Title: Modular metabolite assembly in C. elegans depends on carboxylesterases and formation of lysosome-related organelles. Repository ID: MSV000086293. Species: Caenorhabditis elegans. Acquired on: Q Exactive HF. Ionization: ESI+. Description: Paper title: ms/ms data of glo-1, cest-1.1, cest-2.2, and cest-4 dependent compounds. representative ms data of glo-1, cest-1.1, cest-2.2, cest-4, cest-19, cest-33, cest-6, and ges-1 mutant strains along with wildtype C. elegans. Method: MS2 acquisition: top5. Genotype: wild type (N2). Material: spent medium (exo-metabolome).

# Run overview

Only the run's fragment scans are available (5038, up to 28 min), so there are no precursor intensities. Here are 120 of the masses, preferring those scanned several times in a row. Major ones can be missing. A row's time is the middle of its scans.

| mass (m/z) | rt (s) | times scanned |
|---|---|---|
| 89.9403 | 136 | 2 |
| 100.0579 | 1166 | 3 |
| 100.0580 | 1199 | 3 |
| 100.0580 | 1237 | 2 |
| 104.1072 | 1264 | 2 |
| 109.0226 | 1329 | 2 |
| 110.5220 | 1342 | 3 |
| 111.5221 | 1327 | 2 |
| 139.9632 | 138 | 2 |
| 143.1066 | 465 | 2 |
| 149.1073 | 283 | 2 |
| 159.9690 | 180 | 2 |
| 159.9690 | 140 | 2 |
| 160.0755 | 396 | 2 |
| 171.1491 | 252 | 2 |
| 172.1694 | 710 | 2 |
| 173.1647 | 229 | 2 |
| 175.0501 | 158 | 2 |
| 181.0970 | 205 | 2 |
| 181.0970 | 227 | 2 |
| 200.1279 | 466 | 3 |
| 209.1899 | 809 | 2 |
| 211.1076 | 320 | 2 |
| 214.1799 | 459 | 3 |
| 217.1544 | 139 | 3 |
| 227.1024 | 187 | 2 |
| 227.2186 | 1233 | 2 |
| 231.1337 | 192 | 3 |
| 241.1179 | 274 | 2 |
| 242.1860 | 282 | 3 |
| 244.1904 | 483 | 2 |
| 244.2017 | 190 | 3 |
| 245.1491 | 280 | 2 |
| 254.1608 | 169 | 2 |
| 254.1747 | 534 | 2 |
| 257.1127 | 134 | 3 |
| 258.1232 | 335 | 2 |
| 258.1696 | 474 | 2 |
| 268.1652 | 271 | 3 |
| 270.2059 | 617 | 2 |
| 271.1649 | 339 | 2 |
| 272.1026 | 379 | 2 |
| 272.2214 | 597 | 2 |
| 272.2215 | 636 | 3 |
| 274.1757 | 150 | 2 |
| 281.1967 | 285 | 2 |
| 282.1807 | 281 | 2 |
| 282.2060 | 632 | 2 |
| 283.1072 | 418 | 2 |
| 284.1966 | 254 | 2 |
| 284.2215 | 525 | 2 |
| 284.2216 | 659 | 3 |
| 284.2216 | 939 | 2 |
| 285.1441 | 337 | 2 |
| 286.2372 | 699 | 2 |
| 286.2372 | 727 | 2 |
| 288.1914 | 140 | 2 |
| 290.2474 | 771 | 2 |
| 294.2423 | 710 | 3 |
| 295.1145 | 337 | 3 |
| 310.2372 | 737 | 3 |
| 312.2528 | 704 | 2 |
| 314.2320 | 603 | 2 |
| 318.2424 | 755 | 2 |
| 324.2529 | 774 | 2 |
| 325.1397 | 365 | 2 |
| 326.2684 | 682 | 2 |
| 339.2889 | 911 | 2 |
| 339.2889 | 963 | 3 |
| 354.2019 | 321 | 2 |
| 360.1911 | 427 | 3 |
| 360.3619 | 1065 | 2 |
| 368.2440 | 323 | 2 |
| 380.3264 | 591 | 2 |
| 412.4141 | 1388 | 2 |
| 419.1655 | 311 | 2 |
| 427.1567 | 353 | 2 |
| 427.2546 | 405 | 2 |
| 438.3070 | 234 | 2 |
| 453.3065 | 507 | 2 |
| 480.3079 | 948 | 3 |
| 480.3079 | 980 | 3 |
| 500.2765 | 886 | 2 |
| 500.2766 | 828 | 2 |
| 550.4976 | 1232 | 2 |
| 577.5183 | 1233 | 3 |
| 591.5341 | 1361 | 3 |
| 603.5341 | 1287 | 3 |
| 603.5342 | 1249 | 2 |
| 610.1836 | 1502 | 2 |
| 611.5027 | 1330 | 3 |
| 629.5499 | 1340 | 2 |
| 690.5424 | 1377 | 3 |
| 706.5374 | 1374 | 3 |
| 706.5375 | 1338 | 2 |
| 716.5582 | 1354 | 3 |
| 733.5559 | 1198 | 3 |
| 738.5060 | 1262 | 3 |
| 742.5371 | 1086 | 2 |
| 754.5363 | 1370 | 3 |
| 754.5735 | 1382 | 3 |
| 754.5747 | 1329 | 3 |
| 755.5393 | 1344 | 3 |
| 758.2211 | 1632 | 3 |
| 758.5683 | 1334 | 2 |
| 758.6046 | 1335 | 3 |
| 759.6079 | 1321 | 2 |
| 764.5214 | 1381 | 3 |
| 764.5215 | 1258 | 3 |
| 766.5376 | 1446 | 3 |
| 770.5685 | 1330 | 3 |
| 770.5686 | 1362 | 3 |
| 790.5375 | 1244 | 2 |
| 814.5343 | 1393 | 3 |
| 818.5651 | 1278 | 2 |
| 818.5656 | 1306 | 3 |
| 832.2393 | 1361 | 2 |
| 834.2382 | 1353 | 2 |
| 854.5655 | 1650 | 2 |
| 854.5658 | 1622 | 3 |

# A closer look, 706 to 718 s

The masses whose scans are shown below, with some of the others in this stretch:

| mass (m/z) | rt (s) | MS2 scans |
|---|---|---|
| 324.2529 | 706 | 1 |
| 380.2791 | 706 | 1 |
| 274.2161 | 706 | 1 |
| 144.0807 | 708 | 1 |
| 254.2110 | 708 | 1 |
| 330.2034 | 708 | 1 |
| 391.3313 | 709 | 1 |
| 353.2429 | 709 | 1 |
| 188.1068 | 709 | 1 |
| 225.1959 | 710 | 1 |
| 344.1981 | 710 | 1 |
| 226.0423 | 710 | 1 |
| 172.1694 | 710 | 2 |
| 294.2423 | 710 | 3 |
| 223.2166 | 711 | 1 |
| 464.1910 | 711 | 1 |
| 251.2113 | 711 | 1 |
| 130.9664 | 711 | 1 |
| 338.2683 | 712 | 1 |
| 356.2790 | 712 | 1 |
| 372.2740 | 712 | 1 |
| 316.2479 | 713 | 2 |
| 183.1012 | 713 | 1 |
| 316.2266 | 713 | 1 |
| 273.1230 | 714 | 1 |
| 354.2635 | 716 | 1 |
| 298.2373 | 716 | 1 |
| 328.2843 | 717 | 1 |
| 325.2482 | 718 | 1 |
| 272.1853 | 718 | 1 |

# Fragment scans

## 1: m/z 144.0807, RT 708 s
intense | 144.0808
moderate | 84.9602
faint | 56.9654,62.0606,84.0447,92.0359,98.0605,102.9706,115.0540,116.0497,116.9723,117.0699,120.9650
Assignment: Tentative composition C10H10N+.

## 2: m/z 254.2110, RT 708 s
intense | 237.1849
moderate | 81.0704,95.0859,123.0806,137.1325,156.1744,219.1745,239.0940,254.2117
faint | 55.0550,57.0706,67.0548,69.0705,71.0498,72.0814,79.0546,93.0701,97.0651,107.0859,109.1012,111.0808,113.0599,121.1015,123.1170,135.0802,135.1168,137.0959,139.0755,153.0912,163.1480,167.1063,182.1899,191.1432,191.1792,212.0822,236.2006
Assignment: Ion formula C15H28NO2+; adduct and structure open. Estimated probability 1.00.
Peak assignments: 254.2117: C15H28NO2+ precursor; 237.1849: C15H25O2+; 219.1745: C15H23O+; 156.1744: C10H22N+; 139.0755: C8H11O2+; 137.1325: C10H17+; 123.0806: C8H11O+; 95.0859: C7H11+; 93.0701: C7H9+; 81.0704: C6H9+

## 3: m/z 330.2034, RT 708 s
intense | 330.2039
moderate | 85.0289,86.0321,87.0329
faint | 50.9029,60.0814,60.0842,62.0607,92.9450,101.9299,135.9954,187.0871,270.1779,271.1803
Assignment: By mass alone: 85.0289 C4H5O2+, 60.0814 C3H10N+.

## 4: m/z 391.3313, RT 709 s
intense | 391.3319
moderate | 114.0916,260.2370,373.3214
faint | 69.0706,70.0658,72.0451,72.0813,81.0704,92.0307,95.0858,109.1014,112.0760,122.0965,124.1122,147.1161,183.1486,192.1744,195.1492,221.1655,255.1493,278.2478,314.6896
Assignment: Ion formula C24H43N2O2+; adduct and structure open. Estimated probability 0.97.
Peak assignments: 391.3319: C24H43N2O2+ precursor; 373.3214: C24H41N2O+; 278.2478: C18H32NO+; 221.1655: C13H21N2O+; 195.1492: C11H19N2O+; 124.1122: C8H14N+; 122.0965: C8H12N+; 114.0916: C6H12NO+; 72.0813: C4H10N+; 72.0451: C3H6NO+; 70.0658: C4H8N+; 69.0706: C5H9+

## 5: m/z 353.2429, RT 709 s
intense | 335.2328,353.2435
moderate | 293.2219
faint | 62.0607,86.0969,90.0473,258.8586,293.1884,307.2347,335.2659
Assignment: Tentative composition C19H33N2O4+. Estimated probability 0.83.
Peak assignments: 353.2435: C19H33N2O4+ precursor; 335.2328: C19H31N2O3+

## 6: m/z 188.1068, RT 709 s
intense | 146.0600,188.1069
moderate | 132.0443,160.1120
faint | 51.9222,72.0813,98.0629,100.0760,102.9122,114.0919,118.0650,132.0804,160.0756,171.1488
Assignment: Ion formula C12H14NO+; adduct and structure open. Estimated probability 1.00.
Peak assignments: 188.1069: C12H14NO+ precursor; 160.1120: C11H14N+; 160.0756: C10H10NO+; 146.0600: C9H8NO+; 132.0443: C8H6NO+; 72.0813: C4H10N+

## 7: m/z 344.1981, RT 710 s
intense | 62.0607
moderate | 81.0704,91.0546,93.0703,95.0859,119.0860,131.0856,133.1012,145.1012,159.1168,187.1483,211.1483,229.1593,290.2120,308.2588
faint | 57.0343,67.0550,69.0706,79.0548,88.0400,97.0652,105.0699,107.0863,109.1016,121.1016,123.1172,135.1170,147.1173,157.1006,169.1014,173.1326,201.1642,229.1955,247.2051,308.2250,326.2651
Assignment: By mass alone: 159.1168 C12H15+, 145.1012 C11H13+, 133.1012 C10H13+, 131.0856 C10H11+, 119.0860 C9H11+, 95.0859 C7H11+, 93.0703 C7H9+, 91.0546 C7H7+, 81.0704 C6H9+, 62.0607 C2H8NO+. Ranked ion formulas (unconfirmed): C17H31NO4P+ 0.37.

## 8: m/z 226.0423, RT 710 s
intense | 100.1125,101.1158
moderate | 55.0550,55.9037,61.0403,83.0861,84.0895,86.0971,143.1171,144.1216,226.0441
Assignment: Unknown.

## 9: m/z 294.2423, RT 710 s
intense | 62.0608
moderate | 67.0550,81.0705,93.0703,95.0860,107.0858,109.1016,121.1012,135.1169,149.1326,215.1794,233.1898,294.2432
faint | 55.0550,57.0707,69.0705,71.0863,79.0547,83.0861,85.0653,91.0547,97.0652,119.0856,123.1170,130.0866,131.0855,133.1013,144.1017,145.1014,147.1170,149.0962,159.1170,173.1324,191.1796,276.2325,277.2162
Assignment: Fragments are those of a N-acylethanolamine. Mass fits NAE 16:3, C18H31NO2, as [M+H]+. The chain is known only by its carbons and double bonds.
Peak assignments: 294.2432: C18H32NO2+ precursor; 276.2325: C18H30NO+; 233.1898: C16H25O+; 215.1794: C16H23+; 159.1170: C12H15+; 149.1326: C11H17+; 135.1169: C10H15+; 133.1013: C10H13+; 121.1012: C9H13+; 109.1016: C8H13+; 107.0858: C8H11+; 95.0860: C7H11+; 93.0703: C7H9+; 81.0705: C6H9+; 67.0550: C5H7+; 62.0608: C2H8NO+

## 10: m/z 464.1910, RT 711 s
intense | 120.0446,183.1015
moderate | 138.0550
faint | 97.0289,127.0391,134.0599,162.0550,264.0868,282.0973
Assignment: Level 4: C23H30NO9+.
Peak assignments: 183.1015: C10H15O3+

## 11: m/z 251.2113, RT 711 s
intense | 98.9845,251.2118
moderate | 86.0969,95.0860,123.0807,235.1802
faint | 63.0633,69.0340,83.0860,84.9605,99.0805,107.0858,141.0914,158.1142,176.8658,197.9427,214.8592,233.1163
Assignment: By mass alone: 123.0807 C8H11O+, 107.0858 C8H11+, 99.0805 C6H11O+, 95.0860 C7H11+, 86.0969 C5H12N+, 83.0860 C6H11+, 69.0340 C4H5O+.

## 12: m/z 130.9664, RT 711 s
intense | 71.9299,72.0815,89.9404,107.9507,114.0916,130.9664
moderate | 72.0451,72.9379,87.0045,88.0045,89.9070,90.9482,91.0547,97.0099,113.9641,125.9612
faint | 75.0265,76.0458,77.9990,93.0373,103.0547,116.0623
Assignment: Unknown.

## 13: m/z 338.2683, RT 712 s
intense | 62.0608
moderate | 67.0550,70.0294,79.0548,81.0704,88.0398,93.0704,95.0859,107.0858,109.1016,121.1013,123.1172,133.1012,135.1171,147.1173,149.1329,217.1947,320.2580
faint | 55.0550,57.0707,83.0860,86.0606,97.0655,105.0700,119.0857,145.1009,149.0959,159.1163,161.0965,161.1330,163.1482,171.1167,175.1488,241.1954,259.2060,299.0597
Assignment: A weak lead: NAE 18:3;O, C20H35NO3, [M+H]+. Estimated probability 0.82.
Peak assignments: 175.1488: C13H19+; 149.1329: C11H17+; 147.1173: C11H15+; 135.1171: C10H15+; 133.1012: C10H13+; 123.1172: C9H15+; 121.1013: C9H13+; 119.0857: C9H11+; 109.1016: C8H13+; 107.0858: C8H11+; 95.0859: C7H11+; 93.0704: C7H9+; 88.0398: C3H6NO2+; 86.0606: C4H8NO+; 81.0704: C6H9+; 79.0548: C6H7+; 70.0294: C3H4NO+; 67.0550: C5H7+; 62.0608: C2H8NO+

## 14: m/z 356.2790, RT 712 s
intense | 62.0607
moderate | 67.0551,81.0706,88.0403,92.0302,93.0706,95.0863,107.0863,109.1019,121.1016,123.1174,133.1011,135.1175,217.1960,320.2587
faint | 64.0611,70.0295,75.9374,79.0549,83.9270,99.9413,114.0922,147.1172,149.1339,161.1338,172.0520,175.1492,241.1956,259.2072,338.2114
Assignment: A weak lead: NAE 18:2;O2, C20H37NO4, [M+H]+. Estimated probability 0.76.
Peak assignments: 320.2587: C20H34NO2+; 241.1956: C18H25+; 161.1338: C12H17+; 149.1339: C11H17+; 147.1172: C11H15+; 135.1175: C10H15+; 133.1011: C10H13+; 123.1174: C9H15+; 121.1016: C9H13+; 114.0922: C6H12NO+; 109.1019: C8H13+; 107.0863: C8H11+; 95.0863: C7H11+; 93.0706: C7H9+; 88.0403: C3H6NO2+; 81.0706: C6H9+; 79.0549: C6H7+; 70.0295: C3H4NO+; 67.0551: C5H7+; 62.0607: C2H8NO+

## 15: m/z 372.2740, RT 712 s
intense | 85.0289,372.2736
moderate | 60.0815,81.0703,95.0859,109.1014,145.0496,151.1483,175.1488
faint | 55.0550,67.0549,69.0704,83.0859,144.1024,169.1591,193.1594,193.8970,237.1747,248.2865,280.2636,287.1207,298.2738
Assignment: Lipid: CAR 13:1;O (C20H37NO5, [M+H]+). The places of the oxygens and of any double bond are not determined.
Peak assignments: 372.2736: C20H38NO5+ precursor; 175.1488: C13H19+; 151.1483: C11H19+; 145.0496: C6H9O4+; 109.1014: C8H13+; 95.0859: C7H11+; 85.0289: C4H5O2+; 81.0703: C6H9+; 60.0815: C3H10N+

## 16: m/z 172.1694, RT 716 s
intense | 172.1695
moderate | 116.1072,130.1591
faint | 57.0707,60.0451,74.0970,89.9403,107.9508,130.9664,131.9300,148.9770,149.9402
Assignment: Tentatively N,N-Dibutylacetamide, CCCCN(CCCC)C(C)=O (C10H21NO, [M+H]+). Estimated probability 0.67. Likely class: Carboxylic acids and derivatives.
Peak assignments: 172.1695: C10H22NO+ precursor; 130.1591: C8H20N+; 116.1072: C6H14NO+; 74.0970: C4H12N+; 60.0451: C2H6NO+; 57.0707: C4H9+
Possible structures for C10H21NO [M+H]+ (probability): N,N-Dibutylacetamide, CCCCN(CCCC)C(C)=O, p=67%; other, p=33%

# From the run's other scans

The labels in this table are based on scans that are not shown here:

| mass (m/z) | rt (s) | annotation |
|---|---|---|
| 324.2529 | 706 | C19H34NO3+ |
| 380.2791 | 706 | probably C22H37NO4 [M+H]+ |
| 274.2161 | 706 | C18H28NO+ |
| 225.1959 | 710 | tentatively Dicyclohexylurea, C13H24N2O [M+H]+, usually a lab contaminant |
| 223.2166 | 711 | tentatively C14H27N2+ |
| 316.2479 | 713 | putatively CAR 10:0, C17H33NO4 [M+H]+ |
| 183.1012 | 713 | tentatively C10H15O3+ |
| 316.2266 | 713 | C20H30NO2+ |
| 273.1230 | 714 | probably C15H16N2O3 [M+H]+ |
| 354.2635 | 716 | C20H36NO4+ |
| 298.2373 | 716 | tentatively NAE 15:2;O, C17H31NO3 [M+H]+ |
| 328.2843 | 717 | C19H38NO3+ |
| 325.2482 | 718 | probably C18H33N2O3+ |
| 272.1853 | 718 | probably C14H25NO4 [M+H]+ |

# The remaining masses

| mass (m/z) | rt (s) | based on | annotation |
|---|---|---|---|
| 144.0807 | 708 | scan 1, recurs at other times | tentatively C10H10N+ (perhaps background, or a peak's tail) |
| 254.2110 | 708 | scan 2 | C15H28NO2+ |
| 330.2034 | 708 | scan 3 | no label |
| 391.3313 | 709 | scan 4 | C24H43N2O2+ |
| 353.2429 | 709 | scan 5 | tentatively C19H33N2O4+ |
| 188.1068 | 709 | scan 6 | C12H14NO+ |
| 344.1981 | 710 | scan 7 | no label |
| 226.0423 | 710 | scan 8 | no label |
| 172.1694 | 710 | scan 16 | tentatively N,N-Dibutylacetamide, C10H21NO [M+H]+, usually a lab contaminant |
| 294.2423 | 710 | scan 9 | NAE 16:3, C18H31NO2 [M+H]+ |
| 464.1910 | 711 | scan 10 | C23H30NO9+ |
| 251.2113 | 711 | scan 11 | no label |
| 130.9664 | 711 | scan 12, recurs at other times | no label (perhaps background, or a peak's tail) |
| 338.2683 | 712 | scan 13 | tentatively NAE 18:3;O, C20H35NO3 [M+H]+ |
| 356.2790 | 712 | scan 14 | tentatively NAE 18:2;O2, C20H37NO4 [M+H]+ |
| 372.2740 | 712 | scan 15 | CAR 13:1;O, C20H37NO5 [M+H]+ |